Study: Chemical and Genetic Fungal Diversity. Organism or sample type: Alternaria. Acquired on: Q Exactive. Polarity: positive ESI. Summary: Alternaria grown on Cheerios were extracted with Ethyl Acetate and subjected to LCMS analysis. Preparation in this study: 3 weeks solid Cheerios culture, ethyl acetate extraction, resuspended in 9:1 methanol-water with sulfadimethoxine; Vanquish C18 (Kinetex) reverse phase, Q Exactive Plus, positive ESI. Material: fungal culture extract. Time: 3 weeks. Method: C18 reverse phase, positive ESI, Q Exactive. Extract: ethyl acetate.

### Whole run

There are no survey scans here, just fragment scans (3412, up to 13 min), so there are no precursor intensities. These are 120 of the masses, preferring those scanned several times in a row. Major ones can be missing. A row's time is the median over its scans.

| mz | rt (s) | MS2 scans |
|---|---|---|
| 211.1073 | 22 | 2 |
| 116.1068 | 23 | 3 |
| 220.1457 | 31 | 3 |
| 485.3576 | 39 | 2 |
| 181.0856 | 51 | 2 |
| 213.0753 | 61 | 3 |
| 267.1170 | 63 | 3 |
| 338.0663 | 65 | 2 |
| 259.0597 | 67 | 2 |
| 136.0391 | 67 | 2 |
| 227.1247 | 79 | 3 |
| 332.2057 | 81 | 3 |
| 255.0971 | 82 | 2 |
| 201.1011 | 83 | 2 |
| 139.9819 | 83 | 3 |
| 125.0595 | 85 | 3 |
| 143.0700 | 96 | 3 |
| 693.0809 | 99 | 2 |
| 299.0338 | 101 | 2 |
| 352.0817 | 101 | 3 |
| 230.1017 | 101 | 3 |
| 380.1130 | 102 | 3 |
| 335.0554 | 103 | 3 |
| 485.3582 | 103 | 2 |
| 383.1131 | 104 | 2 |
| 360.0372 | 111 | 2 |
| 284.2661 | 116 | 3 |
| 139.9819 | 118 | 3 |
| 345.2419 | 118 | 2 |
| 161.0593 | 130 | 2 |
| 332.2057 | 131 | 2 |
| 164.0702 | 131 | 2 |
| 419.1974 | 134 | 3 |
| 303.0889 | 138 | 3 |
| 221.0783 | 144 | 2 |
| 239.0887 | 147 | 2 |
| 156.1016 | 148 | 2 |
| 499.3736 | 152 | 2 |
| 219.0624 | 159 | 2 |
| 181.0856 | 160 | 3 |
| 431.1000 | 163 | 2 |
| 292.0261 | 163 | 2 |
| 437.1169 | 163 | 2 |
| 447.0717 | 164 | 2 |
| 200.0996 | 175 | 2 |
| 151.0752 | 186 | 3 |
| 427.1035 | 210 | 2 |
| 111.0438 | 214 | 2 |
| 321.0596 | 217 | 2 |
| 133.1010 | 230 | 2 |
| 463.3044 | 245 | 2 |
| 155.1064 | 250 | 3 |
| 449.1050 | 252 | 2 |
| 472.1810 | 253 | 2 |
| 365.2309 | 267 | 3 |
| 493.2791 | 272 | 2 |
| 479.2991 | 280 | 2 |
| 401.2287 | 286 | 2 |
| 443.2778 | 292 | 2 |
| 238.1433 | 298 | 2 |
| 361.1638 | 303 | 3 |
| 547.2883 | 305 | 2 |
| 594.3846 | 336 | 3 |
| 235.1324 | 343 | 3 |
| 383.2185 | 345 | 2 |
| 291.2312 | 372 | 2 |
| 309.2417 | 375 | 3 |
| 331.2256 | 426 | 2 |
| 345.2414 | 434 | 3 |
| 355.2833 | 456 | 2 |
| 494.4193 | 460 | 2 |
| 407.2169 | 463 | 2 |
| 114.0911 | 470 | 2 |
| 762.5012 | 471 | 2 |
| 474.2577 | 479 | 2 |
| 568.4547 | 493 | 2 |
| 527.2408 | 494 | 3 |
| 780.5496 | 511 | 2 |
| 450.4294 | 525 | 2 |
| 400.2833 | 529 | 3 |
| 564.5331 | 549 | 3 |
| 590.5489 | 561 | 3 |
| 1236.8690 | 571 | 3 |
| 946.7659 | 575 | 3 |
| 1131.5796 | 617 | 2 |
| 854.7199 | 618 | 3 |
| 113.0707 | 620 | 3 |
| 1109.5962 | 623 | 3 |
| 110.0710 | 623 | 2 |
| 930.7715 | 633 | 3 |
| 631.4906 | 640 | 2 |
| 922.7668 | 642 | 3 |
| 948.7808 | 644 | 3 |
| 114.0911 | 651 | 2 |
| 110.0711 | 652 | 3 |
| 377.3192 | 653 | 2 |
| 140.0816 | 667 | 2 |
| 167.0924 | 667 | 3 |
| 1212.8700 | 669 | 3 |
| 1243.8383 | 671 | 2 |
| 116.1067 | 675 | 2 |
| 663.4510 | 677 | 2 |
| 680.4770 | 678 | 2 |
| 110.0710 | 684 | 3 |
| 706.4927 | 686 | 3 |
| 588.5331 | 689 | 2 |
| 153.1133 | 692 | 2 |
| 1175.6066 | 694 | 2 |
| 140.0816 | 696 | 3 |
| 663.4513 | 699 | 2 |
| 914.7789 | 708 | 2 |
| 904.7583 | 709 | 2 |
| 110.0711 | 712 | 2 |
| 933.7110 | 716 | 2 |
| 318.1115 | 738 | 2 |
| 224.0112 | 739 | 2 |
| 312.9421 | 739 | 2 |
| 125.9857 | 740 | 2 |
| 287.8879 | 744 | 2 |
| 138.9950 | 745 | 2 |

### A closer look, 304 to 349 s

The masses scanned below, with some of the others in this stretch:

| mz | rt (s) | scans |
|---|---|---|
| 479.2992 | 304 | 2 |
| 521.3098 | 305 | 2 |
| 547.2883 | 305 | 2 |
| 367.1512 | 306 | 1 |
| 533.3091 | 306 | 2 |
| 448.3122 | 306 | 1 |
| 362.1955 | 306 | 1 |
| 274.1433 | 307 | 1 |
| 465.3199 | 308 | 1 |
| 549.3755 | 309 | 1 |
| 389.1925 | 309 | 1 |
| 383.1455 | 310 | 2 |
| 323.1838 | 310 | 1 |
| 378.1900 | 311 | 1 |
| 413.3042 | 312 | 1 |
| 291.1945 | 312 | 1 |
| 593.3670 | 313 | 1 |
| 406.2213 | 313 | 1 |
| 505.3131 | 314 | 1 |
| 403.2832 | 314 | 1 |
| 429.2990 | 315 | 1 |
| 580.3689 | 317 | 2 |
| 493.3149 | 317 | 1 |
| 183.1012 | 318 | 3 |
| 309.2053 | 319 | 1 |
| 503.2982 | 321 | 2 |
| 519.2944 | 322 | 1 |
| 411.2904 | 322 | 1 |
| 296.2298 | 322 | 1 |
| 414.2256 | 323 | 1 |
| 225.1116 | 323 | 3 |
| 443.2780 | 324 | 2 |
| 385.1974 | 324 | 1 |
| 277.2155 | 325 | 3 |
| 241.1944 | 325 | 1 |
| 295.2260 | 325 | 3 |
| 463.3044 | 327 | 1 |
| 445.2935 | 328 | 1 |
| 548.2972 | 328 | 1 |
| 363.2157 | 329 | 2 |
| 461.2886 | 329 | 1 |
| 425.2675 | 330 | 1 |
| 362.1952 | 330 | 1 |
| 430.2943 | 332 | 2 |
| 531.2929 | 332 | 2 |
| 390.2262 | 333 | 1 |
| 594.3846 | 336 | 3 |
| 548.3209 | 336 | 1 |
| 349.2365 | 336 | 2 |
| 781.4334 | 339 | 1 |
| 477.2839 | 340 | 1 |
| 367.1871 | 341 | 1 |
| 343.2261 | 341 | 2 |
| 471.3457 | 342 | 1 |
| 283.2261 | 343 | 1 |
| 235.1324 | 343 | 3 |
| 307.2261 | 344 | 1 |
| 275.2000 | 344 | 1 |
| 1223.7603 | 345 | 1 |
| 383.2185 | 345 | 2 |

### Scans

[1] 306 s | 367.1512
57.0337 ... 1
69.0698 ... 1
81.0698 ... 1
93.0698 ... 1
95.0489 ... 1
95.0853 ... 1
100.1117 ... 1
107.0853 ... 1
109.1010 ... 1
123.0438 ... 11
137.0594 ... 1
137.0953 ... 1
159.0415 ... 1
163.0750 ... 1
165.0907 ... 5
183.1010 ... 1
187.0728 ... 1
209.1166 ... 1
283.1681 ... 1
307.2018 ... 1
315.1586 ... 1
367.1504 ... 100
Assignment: C20H24NaO5+; most likely C20H24O5 as [M+Na]+. No structure assigned. (p = 0.92).
Peak assignments: m/z 367.1504 C20H24NaO5+ (precursor) | m/z 315.1586 C19H23O4+ | m/z 283.1681 C19H23O2+ | m/z 209.1166 C12H17O3+ | m/z 187.0728 C10H12NaO2+ | m/z 183.1010 C10H15O3+ | m/z 165.0907 C10H13O2+ | m/z 163.0750 C10H11O2+ | m/z 159.0415 C8H8NaO2+ | m/z 137.0953 C9H13O+ | m/z 137.0594 C8H9O2+ | m/z 123.0438 C7H7O2+ | m/z 109.1010 C8H13+ | m/z 107.0853 C8H11+ | m/z 95.0853 C7H11+ | m/z 95.0489 C6H7O+ | m/z 93.0698 C7H9+ | m/z 81.0698 C6H9+ | m/z 69.0698 C5H9+ | m/z 57.0337 C3H5O+

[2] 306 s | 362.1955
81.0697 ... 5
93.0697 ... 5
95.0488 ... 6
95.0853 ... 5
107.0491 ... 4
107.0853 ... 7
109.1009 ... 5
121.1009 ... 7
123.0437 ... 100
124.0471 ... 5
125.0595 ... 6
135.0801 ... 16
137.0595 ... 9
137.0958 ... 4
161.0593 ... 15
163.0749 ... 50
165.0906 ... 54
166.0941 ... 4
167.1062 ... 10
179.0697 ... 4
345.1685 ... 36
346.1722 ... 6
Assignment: Appears at about the same time as scan 1, and the two masses fit one molecule, C20H24O5, as [M+Na]+ there and [M+NH4]+ here. So this ion is probably C20H28NO5+.
Peak assignments: m/z 345.1685 C20H25O5+ | m/z 179.0697 C10H11O3+ | m/z 167.1062 C10H15O2+ | m/z 165.0906 C10H13O2+ | m/z 163.0749 C10H11O2+ | m/z 161.0593 C10H9O2+ | m/z 137.0595 C8H9O2+ | m/z 135.0801 C9H11O+ | m/z 125.0595 C7H9O2+ | m/z 123.0437 C7H7O2+ | m/z 109.1009 C8H13+ | m/z 107.0853 C8H11+ | m/z 95.0853 C7H11+ | m/z 95.0488 C6H7O+ | m/z 93.0697 C7H9+ | m/z 81.0697 C6H9+

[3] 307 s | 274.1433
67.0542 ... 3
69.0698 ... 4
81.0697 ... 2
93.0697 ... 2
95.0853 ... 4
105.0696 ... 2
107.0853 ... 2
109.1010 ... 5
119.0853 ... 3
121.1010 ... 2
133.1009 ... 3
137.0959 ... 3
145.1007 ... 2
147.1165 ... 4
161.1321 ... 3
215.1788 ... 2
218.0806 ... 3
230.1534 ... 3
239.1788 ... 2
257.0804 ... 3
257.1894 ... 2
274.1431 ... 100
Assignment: C16H20NO3+; most likely C16H19NO3 as [M+H]+. No structure assigned. (p = 0.83).
Peak assignments: m/z 274.1431 C16H20NO3+ (precursor) | m/z 230.1534 C15H20NO+ | m/z 218.0806 C12H12NO3+ | m/z 161.1321 C12H17+ | m/z 147.1165 C11H15+ | m/z 145.1007 C11H13+ | m/z 137.0959 C9H13O+ | m/z 133.1009 C10H13+ | m/z 119.0853 C9H11+ | m/z 109.1010 C8H13+ | m/z 107.0853 C8H11+ | m/z 105.0696 C8H9+ | m/z 95.0853 C7H11+ | m/z 93.0697 C7H9+ | m/z 81.0697 C6H9+ | m/z 69.0698 C5H9+ | m/z 67.0542 C5H7+

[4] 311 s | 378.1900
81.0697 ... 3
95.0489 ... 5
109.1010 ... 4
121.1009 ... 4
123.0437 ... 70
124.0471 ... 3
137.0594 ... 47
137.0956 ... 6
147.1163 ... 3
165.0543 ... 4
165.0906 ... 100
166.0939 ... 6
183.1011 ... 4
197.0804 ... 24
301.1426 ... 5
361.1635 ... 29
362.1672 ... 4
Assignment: C20H28NO6+; most likely C20H24O6 as [M+NH4]+. No structure assigned. (p = 0.98).
Peak assignments: m/z 361.1635 C20H25O6+ | m/z 301.1426 C18H21O4+ | m/z 197.0804 C10H13O4+ | m/z 165.0906 C10H13O2+ | m/z 165.0543 C9H9O3+ | m/z 137.0956 C9H13O+ | m/z 137.0594 C8H9O2+ | m/z 123.0437 C7H7O2+ | m/z 95.0489 C6H7O+

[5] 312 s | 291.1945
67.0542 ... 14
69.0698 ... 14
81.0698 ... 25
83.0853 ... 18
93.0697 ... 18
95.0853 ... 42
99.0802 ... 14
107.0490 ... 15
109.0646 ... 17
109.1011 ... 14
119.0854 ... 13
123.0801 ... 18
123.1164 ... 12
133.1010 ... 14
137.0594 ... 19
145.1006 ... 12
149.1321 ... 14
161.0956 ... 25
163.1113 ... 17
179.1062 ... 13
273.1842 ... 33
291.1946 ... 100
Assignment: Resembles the [M+H]+ spectrum of FA 18:4 (m/z 277.2162); the precursor differs by +O -H2. So [M+H]+ of C18H26O3. The link is tentative.
Peak assignments: m/z 291.1946 C18H27O3+ (precursor) | m/z 273.1842 C18H25O2+ | m/z 179.1062 C11H15O2+ | m/z 163.1113 C11H15O+ | m/z 161.0956 C11H13O+ | m/z 149.1321 C11H17+ | m/z 145.1006 C11H13+ | m/z 137.0594 C8H9O2+ | m/z 133.1010 C10H13+ | m/z 123.1164 C9H15+ | m/z 123.0801 C8H11O+ | m/z 119.0854 C9H11+ | m/z 109.1011 C8H13+ | m/z 109.0646 C7H9O+ | m/z 107.0490 C7H7O+ | m/z 99.0802 C6H11O+ | m/z 95.0853 C7H11+ | m/z 93.0697 C7H9+ | m/z 83.0853 C6H11+ | m/z 81.0698 C6H9+ | m/z 69.0698 C5H9+ | m/z 67.0542 C5H7+

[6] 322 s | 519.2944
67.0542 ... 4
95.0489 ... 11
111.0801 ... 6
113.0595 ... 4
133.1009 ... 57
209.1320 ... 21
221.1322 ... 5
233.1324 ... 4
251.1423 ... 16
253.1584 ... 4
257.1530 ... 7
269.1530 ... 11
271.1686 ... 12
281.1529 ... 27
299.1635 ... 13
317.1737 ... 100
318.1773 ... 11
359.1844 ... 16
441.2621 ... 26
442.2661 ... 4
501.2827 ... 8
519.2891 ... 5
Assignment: The ion is C29H43O8+. (p = 0.99). Likely class: Steroids and steroid derivatives.
Peak assignments: m/z 519.2891 C29H43O8+ (precursor) | m/z 501.2827 C29H41O7+ | m/z 441.2621 C27H37O5+ | m/z 359.1844 C21H27O5+ | m/z 317.1737 C19H25O4+ | m/z 299.1635 C19H23O3+ | m/z 281.1529 C19H21O2+ | m/z 271.1686 C18H23O2+ | m/z 269.1530 C18H21O2+ | m/z 257.1530 C17H21O2+ | m/z 251.1423 C18H19O+ | m/z 233.1324 C18H17+ | m/z 221.1322 C17H17+ | m/z 209.1320 C16H17+ | m/z 133.1009 C10H13+ | m/z 113.0595 C6H9O2+ | m/z 111.0801 C7H11O+ | m/z 95.0489 C6H7O+

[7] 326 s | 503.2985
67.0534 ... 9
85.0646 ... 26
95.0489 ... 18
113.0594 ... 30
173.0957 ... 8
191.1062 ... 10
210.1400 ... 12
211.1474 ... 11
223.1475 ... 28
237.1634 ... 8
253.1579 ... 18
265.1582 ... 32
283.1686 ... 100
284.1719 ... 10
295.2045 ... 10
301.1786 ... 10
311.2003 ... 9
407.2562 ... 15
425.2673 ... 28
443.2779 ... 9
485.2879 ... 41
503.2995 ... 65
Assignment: The ion is C29H43O7+. (p = 1.00).
Peak assignments: m/z 503.2995 C29H43O7+ (precursor) | m/z 485.2879 C29H41O6+ | m/z 443.2779 C27H39O5+ | m/z 425.2673 C27H37O4+ | m/z 407.2562 C27H35O3+ | m/z 311.2003 C21H27O2+ | m/z 301.1786 C19H25O3+ | m/z 295.2045 C21H27O+ | m/z 283.1686 C19H23O2+ | m/z 265.1582 C19H21O+ | m/z 253.1579 C18H21O+ | m/z 237.1634 C18H21+ | m/z 223.1475 C17H19+ | m/z 211.1474 C16H19+ | m/z 210.1400 C16H18+• | m/z 191.1062 C12H15O2+ | m/z 173.0957 C12H13O+ | m/z 113.0594 C6H9O2+ | m/z 95.0489 C6H7O+ | m/z 85.0646 C5H9O+ | m/z 67.0534 C5H7+

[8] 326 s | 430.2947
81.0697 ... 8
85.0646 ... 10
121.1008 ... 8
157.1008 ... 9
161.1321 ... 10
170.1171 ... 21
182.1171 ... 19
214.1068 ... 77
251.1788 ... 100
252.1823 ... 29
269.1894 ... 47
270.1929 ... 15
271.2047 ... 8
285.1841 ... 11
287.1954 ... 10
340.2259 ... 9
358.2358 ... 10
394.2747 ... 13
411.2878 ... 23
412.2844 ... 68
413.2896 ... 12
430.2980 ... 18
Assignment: The ion is C26H40NO4+. (p = 1.00).
Peak assignments: m/z 430.2980 C26H40NO4+ (precursor) | m/z 412.2844 C26H38NO3+ | m/z 358.2358 C22H32NO3+ | m/z 340.2259 C22H30NO2+ | m/z 285.1841 C19H25O2+ | m/z 271.2047 C19H27O+ | m/z 269.1894 C19H25O+ | m/z 251.1788 C19H23+ | m/z 214.1068 C10H16NO4+ | m/z 182.1171 C10H16NO2+ | m/z 170.1171 C9H16NO2+ | m/z 161.1321 C12H17+ | m/z 157.1008 C12H13+ | m/z 85.0646 C5H9O+ | m/z 81.0697 C6H9+

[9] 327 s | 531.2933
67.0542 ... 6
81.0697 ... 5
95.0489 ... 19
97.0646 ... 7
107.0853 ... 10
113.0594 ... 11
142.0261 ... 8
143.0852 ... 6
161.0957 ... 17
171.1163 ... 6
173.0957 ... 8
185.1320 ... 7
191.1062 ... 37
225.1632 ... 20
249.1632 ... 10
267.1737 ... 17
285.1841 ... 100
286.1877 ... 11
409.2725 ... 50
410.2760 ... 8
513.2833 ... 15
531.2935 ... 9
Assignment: The ion is C30H43O8+. (p = 0.98).
Peak assignments: m/z 531.2935 C30H43O8+ (precursor) | m/z 513.2833 C30H41O7+ | m/z 409.2725 C27H37O3+ | m/z 285.1841 C19H25O2+ | m/z 267.1737 C19H23O+ | m/z 249.1632 C19H21+ | m/z 225.1632 C17H21+ | m/z 191.1062 C12H15O2+ | m/z 185.1320 C14H17+ | m/z 173.0957 C12H13O+ | m/z 171.1163 C13H15+ | m/z 161.0957 C11H13O+ | m/z 143.0852 C11H11+ | m/z 113.0594 C6H9O2+ | m/z 107.0853 C8H11+ | m/z 97.0646 C6H9O+ | m/z 95.0489 C6H7O+ | m/z 81.0697 C6H9+ | m/z 67.0542 C5H7+

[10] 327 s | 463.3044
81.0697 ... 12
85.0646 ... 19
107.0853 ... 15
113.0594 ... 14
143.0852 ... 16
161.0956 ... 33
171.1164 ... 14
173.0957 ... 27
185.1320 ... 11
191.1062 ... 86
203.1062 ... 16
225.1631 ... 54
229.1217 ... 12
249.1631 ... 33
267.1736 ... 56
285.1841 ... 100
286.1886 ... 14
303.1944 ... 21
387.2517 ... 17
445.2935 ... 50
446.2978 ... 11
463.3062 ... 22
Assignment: The ion is C27H43O6+. (p = 1.00). Likely class: Steroids and steroid derivatives.
Peak assignments: m/z 463.3062 C27H43O6+ (precursor) | m/z 445.2935 C27H41O5+ | m/z 387.2517 C24H35O4+ | m/z 303.1944 C19H27O3+ | m/z 285.1841 C19H25O2+ | m/z 249.1631 C19H21+ | m/z 229.1217 C15H17O2+ | m/z 225.1631 C17H21+ | m/z 203.1062 C13H15O2+ | m/z 191.1062 C12H15O2+ | m/z 185.1320 C14H17+ | m/z 173.0957 C12H13O+ | m/z 171.1164 C13H15+ | m/z 161.0956 C11H13O+ | m/z 143.0852 C11H11+ | m/z 113.0594 C6H9O2+ | m/z 107.0853 C8H11+ | m/z 85.0646 C5H9O+ | m/z 81.0697 C6H9+

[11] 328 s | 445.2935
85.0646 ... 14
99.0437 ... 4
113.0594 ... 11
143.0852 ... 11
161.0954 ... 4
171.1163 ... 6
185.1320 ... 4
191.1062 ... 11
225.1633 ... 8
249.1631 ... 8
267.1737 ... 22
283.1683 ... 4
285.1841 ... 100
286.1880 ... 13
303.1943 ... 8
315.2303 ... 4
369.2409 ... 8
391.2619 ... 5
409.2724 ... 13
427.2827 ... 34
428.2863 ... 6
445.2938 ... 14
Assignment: The ion is C27H41O5+. (p = 1.00). Likely class: Steroids and steroid derivatives.
Peak assignments: m/z 445.2938 C27H41O5+ (precursor) | m/z 427.2827 C27H39O4+ | m/z 409.2724 C27H37O3+ | m/z 391.2619 C27H35O2+ | m/z 369.2409 C24H33O3+ | m/z 315.2303 C21H31O2+ | m/z 303.1943 C19H27O3+ | m/z 285.1841 C19H25O2+ | m/z 283.1683 C19H23O2+ | m/z 267.1737 C19H23O+ | m/z 225.1633 C17H21+ | m/z 191.1062 C12H15O2+ | m/z 185.1320 C14H17+ | m/z 171.1163 C13H15+ | m/z 161.0954 C11H13O+ | m/z 143.0852 C11H11+ | m/z 113.0594 C6H9O2+ | m/z 99.0437 C5H7O2+ | m/z 85.0646 C5H9O+

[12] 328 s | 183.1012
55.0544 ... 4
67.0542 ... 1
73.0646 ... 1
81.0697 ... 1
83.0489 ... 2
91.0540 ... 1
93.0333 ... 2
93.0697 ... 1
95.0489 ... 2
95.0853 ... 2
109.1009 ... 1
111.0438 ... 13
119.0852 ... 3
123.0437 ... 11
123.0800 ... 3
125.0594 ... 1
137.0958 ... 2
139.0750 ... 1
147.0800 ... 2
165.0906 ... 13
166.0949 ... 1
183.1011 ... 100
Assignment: C10H15O3+; most likely C10H14O3 as [M+H]+. No structure assigned. (p = 0.97).
Peak assignments: m/z 183.1011 C10H15O3+ (precursor) | m/z 165.0906 C10H13O2+ | m/z 147.0800 C10H11O+ | m/z 137.0958 C9H13O+ | m/z 125.0594 C7H9O2+ | m/z 123.0800 C8H11O+ | m/z 123.0437 C7H7O2+ | m/z 119.0852 C9H11+ | m/z 111.0438 C6H7O2+ | m/z 109.1009 C8H13+ | m/z 95.0853 C7H11+ | m/z 95.0489 C6H7O+ | m/z 93.0697 C7H9+ | m/z 93.0333 C6H5O+ | m/z 83.0489 C5H7O+ | m/z 81.0697 C6H9+ | m/z 73.0646 C4H9O+ | m/z 67.0542 C5H7+ | m/z 55.0544 C4H7+

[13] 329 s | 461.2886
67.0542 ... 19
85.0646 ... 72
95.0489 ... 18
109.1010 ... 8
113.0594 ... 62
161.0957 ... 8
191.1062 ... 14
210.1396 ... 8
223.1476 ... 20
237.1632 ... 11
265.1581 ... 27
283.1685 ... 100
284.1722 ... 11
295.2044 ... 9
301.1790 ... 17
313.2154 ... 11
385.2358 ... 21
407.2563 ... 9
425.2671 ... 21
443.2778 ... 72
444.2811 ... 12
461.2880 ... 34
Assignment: The ion is C27H41O6+. (p = 1.00).
Peak assignments: m/z 461.2880 C27H41O6+ (precursor) | m/z 443.2778 C27H39O5+ | m/z 425.2671 C27H37O4+ | m/z 407.2563 C27H35O3+ | m/z 385.2358 C24H33O4+ | m/z 313.2154 C21H29O2+ | m/z 301.1790 C19H25O3+ | m/z 295.2044 C21H27O+ | m/z 283.1685 C19H23O2+ | m/z 237.1632 C18H21+ | m/z 223.1476 C17H19+ | m/z 191.1062 C12H15O2+ | m/z 161.0957 C11H13O+ | m/z 113.0594 C6H9O2+ | m/z 109.1010 C8H13+ | m/z 95.0489 C6H7O+ | m/z 85.0646 C5H9O+ | m/z 67.0542 C5H7+

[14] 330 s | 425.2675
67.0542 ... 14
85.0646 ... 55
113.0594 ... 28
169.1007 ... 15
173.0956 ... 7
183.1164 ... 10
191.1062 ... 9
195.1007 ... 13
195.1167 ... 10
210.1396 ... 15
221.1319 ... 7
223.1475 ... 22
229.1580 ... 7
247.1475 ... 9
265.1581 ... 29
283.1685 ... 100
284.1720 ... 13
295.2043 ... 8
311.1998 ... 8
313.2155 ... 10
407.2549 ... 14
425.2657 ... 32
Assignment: The ion is C27H37O4+. (p = 1.00).
Peak assignments: m/z 425.2657 C27H37O4+ (precursor) | m/z 313.2155 C21H29O2+ | m/z 311.1998 C21H27O2+ | m/z 295.2043 C21H27O+ | m/z 283.1685 C19H23O2+ | m/z 265.1581 C19H21O+ | m/z 247.1475 C19H19+ | m/z 229.1580 C16H21O+ | m/z 223.1475 C17H19+ | m/z 221.1319 C17H17+ | m/z 210.1396 C16H18+• | m/z 195.1167 C15H15+ | m/z 195.1007 C11H15O3+ | m/z 191.1062 C12H15O2+ | m/z 183.1164 C14H15+ | m/z 173.0956 C12H13O+ | m/z 169.1007 C13H13+ | m/z 113.0594 C6H9O2+ | m/z 85.0646 C5H9O+ | m/z 67.0542 C5H7+

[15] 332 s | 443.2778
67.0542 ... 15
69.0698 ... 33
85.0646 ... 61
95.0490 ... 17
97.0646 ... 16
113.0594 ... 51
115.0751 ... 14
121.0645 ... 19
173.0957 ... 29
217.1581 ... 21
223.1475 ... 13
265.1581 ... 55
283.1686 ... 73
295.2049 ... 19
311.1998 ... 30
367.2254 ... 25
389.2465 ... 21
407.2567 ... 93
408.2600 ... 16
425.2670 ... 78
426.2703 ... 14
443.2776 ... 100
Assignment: The ion is C27H39O5+. (p = 1.00).
Peak assignments: m/z 443.2776 C27H39O5+ (precursor) | m/z 425.2670 C27H37O4+ | m/z 407.2567 C27H35O3+ | m/z 389.2465 C27H33O2+ | m/z 367.2254 C24H31O3+ | m/z 311.1998 C21H27O2+ | m/z 295.2049 C21H27O+ | m/z 283.1686 C19H23O2+ | m/z 265.1581 C19H21O+ | m/z 223.1475 C17H19+ | m/z 217.1581 C15H21O+ | m/z 173.0957 C12H13O+ | m/z 121.0645 C8H9O+ | m/z 115.0751 C6H11O2+ | m/z 113.0594 C6H9O2+ | m/z 97.0646 C6H9O+ | m/z 95.0490 C6H7O+ | m/z 85.0646 C5H9O+ | m/z 69.0698 C5H9+ | m/z 67.0542 C5H7+

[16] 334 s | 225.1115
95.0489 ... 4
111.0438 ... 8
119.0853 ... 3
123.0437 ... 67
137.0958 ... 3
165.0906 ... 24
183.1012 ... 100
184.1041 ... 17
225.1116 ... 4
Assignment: C12H17O4+; most likely C12H16O4 as [M+H]+. No structure assigned. (p = 0.99).
Peak assignments: m/z 225.1116 C12H17O4+ (precursor) | m/z 183.1012 C10H15O3+ | m/z 165.0906 C10H13O2+ | m/z 123.0437 C7H7O2+ | m/z 111.0438 C6H7O2+

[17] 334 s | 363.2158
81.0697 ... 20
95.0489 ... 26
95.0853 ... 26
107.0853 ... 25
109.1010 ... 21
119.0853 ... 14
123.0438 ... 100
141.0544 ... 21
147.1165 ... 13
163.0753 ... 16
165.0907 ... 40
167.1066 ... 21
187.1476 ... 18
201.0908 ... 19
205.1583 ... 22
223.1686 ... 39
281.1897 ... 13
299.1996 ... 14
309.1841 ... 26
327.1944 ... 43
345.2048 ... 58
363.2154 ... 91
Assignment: The ion is C21H31O5+. (p = 1.00). Likely class: Prenol lipids.
Peak assignments: m/z 363.2154 C21H31O5+ (precursor) | m/z 345.2048 C21H29O4+ | m/z 327.1944 C21H27O3+ | m/z 309.1841 C21H25O2+ | m/z 299.1996 C20H27O2+ | m/z 281.1897 C20H25O+ | m/z 223.1686 C14H23O2+ | m/z 205.1583 C14H21O+ | m/z 201.0908 C13H13O2+ | m/z 187.1476 C14H19+ | m/z 167.1066 C10H15O2+ | m/z 165.0907 C10H13O2+ | m/z 163.0753 C10H11O2+ | m/z 147.1165 C11H15+ | m/z 141.0544 C7H9O3+ | m/z 123.0438 C7H7O2+ | m/z 119.0853 C9H11+ | m/z 109.1010 C8H13+ | m/z 107.0853 C8H11+ | m/z 95.0853 C7H11+ | m/z 95.0489 C6H7O+ | m/z 81.0697 C6H9+

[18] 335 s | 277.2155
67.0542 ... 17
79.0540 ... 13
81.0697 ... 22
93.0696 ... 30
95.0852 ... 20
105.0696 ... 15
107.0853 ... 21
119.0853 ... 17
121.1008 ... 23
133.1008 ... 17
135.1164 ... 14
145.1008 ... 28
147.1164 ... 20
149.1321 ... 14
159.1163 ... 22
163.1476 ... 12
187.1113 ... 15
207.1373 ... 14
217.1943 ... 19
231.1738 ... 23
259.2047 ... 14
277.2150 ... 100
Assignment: The ion is C18H29O2+. (p = 1.00).
Peak assignments: m/z 277.2150 C18H29O2+ (precursor) | m/z 259.2047 C18H27O+ | m/z 231.1738 C16H23O+ | m/z 217.1943 C16H25+ | m/z 207.1373 C13H19O2+ | m/z 163.1476 C12H19+ | m/z 159.1163 C12H15+ | m/z 149.1321 C11H17+ | m/z 147.1164 C11H15+ | m/z 145.1008 C11H13+ | m/z 135.1164 C10H15+ | m/z 133.1008 C10H13+ | m/z 119.0853 C9H11+ | m/z 107.0853 C8H11+ | m/z 105.0696 C8H9+ | m/z 95.0852 C7H11+ | m/z 93.0696 C7H9+ | m/z 81.0697 C6H9+ | m/z 79.0540 C6H7+ | m/z 67.0542 C5H7+

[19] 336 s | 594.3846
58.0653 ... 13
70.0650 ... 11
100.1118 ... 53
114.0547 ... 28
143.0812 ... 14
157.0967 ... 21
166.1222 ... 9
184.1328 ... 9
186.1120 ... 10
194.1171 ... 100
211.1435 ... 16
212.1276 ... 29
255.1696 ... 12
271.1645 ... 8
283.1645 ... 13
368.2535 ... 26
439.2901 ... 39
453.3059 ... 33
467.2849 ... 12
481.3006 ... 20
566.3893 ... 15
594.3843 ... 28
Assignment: The ion is C30H52N5O7+. (p = 1.00). Likely class: Peptidomimetics.
Peak assignments: m/z 594.3843 C30H52N5O7+ (precursor) | m/z 566.3893 C29H52N5O6+ | m/z 481.3006 C24H41N4O6+ | m/z 467.2849 C23H39N4O6+ | m/z 453.3059 C23H41N4O5+ | m/z 439.2901 C22H39N4O5+ | m/z 368.2535 C19H34N3O4+ | m/z 283.1645 C14H23N2O4+ | m/z 271.1645 C13H23N2O4+ | m/z 255.1696 C13H23N2O3+ | m/z 212.1276 C11H18NO3+ | m/z 211.1435 C11H19N2O2+ | m/z 194.1171 C11H16NO2+ | m/z 186.1120 C9H16NO3+ | m/z 184.1328 C10H18NO2+ | m/z 166.1222 C10H16NO+ | m/z 157.0967 C7H13N2O2+ | m/z 143.0812 C6H11N2O2+ | m/z 114.0547 C5H8NO2+ | m/z 100.1118 C6H14N+ | m/z 70.0650 C4H8N+ | m/z 58.0653 C3H8N+

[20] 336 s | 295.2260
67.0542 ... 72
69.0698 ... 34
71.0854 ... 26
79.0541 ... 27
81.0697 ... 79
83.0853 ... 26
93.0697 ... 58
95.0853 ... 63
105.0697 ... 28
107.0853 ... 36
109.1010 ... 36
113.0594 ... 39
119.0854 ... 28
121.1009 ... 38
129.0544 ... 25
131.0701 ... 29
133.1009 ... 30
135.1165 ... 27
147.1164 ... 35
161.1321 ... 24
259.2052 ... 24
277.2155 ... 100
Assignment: The ion is C18H31O3+. (p = 1.00).
Peak assignments: m/z 277.2155 C18H29O2+ | m/z 259.2052 C18H27O+ | m/z 161.1321 C12H17+ | m/z 147.1164 C11H15+ | m/z 135.1165 C10H15+ | m/z 133.1009 C10H13+ | m/z 131.0701 C6H11O3+ | m/z 129.0544 C6H9O3+ | m/z 119.0854 C9H11+ | m/z 113.0594 C6H9O2+ | m/z 109.1010 C8H13+ | m/z 107.0853 C8H11+ | m/z 105.0697 C8H9+ | m/z 95.0853 C7H11+ | m/z 93.0697 C7H9+ | m/z 83.0853 C6H11+ | m/z 81.0697 C6H9+ | m/z 79.0541 C6H7+ | m/z 71.0854 C5H11+ | m/z 69.0698 C5H9+ | m/z 67.0542 C5H7+

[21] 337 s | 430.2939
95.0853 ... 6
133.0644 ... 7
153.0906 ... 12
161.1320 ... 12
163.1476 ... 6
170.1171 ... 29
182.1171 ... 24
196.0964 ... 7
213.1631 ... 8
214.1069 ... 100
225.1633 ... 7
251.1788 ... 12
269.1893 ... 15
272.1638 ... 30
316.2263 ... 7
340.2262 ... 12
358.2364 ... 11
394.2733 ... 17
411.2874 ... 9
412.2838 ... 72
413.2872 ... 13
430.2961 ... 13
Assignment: Level 3: C26H39NO4 | [M+H]+ | CC1(C2C=CC3CC(C)CC(C)C3C2C(=O)c2c(O)c(C(C)CC)n(C)c2O)OC1C or isomer.
Peak assignments: m/z 430.2961 C26H40NO4+ (precursor) | m/z 412.2838 C26H38NO3+ | m/z 394.2733 C26H36NO2+ | m/z 358.2364 C22H32NO3+ | m/z 340.2262 C22H30NO2+ | m/z 316.2263 C20H30NO2+ | m/z 225.1633 C17H21+ | m/z 214.1069 C10H16NO4+ | m/z 213.1631 C16H21+ | m/z 196.0964 C10H14NO3+ | m/z 182.1171 C10H16NO2+ | m/z 170.1171 C9H16NO2+ | m/z 163.1476 C12H19+ | m/z 161.1320 C12H17+ | m/z 95.0853 C7H11+

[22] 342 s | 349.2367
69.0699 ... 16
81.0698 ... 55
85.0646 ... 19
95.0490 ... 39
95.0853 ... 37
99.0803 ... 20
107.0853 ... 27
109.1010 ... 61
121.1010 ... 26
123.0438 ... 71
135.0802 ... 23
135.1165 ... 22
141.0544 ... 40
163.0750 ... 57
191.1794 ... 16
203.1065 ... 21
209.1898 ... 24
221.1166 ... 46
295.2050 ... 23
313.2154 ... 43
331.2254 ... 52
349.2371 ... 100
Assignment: The ion is C21H33O4+. (p = 1.00). Likely class: Prenol lipids.
Peak assignments: m/z 349.2371 C21H33O4+ (precursor) | m/z 331.2254 C21H31O3+ | m/z 313.2154 C21H29O2+ | m/z 295.2050 C21H27O+ | m/z 221.1166 C13H17O3+ | m/z 209.1898 C14H25O+ | m/z 203.1065 C13H15O2+ | m/z 191.1794 C14H23+ | m/z 163.0750 C10H11O2+ | m/z 141.0544 C7H9O3+ | m/z 135.1165 C10H15+ | m/z 135.0802 C9H11O+ | m/z 123.0438 C7H7O2+ | m/z 109.1010 C8H13+ | m/z 107.0853 C8H11+ | m/z 99.0803 C6H11O+ | m/z 95.0853 C7H11+ | m/z 95.0490 C6H7O+ | m/z 85.0646 C5H9O+ | m/z 81.0698 C6H9+ | m/z 69.0699 C5H9+

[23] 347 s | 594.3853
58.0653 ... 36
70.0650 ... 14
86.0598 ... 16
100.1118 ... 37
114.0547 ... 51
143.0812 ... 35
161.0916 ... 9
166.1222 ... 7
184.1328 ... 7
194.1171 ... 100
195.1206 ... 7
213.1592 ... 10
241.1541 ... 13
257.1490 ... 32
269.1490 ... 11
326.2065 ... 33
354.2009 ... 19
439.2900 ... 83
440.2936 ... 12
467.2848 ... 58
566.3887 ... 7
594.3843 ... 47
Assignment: C30H52N5O7+; most likely C30H51N5O7 as [M+H]+. No structure assigned. (p = 1.00). Likely class: Peptidomimetics.
Peak assignments: m/z 594.3843 C30H52N5O7+ (precursor) | m/z 566.3887 C29H52N5O6+ | m/z 467.2848 C23H39N4O6+ | m/z 439.2900 C22H39N4O5+ | m/z 354.2009 C17H28N3O5+ | m/z 326.2065 C16H28N3O4+ | m/z 269.1490 C13H21N2O4+ | m/z 257.1490 C12H21N2O4+ | m/z 241.1541 C12H21N2O3+ | m/z 213.1592 C11H21N2O2+ | m/z 194.1171 C11H16NO2+ | m/z 184.1328 C10H18NO2+ | m/z 166.1222 C10H16NO+ | m/z 161.0916 C6H13N2O3+ | m/z 143.0812 C6H11N2O2+ | m/z 114.0547 C5H8NO2+ | m/z 100.1118 C6H14N+ | m/z 86.0598 C4H8NO+ | m/z 70.0650 C4H8N+ | m/z 58.0653 C3H8N+

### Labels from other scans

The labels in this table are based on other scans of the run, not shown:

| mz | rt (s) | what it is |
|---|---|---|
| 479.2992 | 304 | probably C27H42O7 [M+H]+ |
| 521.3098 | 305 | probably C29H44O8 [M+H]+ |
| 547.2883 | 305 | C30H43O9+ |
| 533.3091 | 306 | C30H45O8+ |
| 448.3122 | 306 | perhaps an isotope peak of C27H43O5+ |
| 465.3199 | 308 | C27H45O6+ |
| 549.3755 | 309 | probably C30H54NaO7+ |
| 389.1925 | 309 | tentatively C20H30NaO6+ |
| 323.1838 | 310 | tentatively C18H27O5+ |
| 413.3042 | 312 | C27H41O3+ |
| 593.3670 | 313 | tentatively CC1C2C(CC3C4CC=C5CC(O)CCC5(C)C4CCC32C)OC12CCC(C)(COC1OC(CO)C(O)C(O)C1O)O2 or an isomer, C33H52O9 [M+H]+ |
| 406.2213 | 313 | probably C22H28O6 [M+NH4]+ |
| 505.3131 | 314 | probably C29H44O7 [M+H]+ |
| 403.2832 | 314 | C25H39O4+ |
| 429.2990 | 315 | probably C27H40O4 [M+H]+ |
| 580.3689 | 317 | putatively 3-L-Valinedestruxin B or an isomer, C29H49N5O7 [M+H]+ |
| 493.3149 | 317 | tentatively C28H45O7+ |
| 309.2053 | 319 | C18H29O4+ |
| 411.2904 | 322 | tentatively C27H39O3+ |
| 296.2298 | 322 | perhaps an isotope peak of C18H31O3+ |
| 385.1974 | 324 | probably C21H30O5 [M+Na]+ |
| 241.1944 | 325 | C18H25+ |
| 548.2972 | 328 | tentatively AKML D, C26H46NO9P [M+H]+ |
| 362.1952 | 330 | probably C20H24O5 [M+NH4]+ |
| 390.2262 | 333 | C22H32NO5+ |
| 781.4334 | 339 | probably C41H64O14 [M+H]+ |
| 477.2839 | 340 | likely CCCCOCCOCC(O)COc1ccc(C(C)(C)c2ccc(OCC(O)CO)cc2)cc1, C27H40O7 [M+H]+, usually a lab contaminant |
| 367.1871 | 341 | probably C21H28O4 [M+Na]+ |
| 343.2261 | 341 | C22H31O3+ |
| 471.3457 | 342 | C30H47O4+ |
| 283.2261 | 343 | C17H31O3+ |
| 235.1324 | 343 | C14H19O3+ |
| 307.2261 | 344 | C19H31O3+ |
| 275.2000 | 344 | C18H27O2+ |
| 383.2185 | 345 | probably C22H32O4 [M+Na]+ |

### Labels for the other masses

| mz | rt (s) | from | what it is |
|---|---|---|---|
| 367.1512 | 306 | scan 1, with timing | probably [M+Na]+ of the molecule that gives 362.1955 (C20H24O5) |
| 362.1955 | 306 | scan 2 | probably C20H24O5 [M+NH4]+ |
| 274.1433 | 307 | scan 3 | probably C16H19NO3 [M+H]+ |
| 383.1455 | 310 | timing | probably [M+Na]+ of the molecule that gives 378.1900 (C20H24O6) |
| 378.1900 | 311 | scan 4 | probably C20H24O6 [M+NH4]+ |
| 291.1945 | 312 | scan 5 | probably C18H26O3 [M+H]+ |
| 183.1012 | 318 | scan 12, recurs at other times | probably C10H14O3 [M+H]+ (perhaps background, or a peak's tail) |
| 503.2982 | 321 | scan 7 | C29H43O7+ |
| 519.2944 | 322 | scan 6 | C29H43O8+ |
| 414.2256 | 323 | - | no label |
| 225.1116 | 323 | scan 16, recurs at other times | probably C12H16O4 [M+H]+ (perhaps background, or a peak's tail) |
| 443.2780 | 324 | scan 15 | C27H39O5+ |
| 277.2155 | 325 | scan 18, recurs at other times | C18H29O2+ (perhaps background, or a peak's tail) |
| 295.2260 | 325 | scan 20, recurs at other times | C18H31O3+ (perhaps background, or a peak's tail) |
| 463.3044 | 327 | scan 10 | C27H43O6+ |
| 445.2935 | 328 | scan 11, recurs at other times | C27H41O5+ (perhaps background, or a peak's tail) |
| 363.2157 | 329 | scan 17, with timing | probably [M+H]+ of the molecule that gives 385.1974 (C21H30O5) |
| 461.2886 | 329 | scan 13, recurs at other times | C27H41O6+ (perhaps background, or a peak's tail) |
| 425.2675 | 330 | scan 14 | C27H37O4+ |
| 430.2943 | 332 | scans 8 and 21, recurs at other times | tentatively CCC(C)c1c(O)c(C(=O)C2C3C(C)CC(C)CC3C=CC2C2(C)OC2C)c(O)n1C or an isomer, C26H39NO4 [M+H]+ (perhaps background, or a peak's tail) |
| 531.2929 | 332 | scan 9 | C30H43O8+ |
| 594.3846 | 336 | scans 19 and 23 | probably C30H51N5O7 [M+H]+ |
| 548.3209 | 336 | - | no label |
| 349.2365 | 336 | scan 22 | C21H33O4+ |
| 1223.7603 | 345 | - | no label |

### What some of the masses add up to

- At 306 s, 2 masses probably come from one molecule, C20H24O5: 362.1955 [M+NH4]+ and 367.1512 [M+Na]+.
- At 311 s, 2 masses probably come from one molecule, C20H24O6: 378.1900 [M+NH4]+ and 383.1455 [M+Na]+.
- At 324 s, 2 masses probably come from one molecule, C21H30O5: 385.1974 [M+Na]+ and 363.2157 [M+H]+.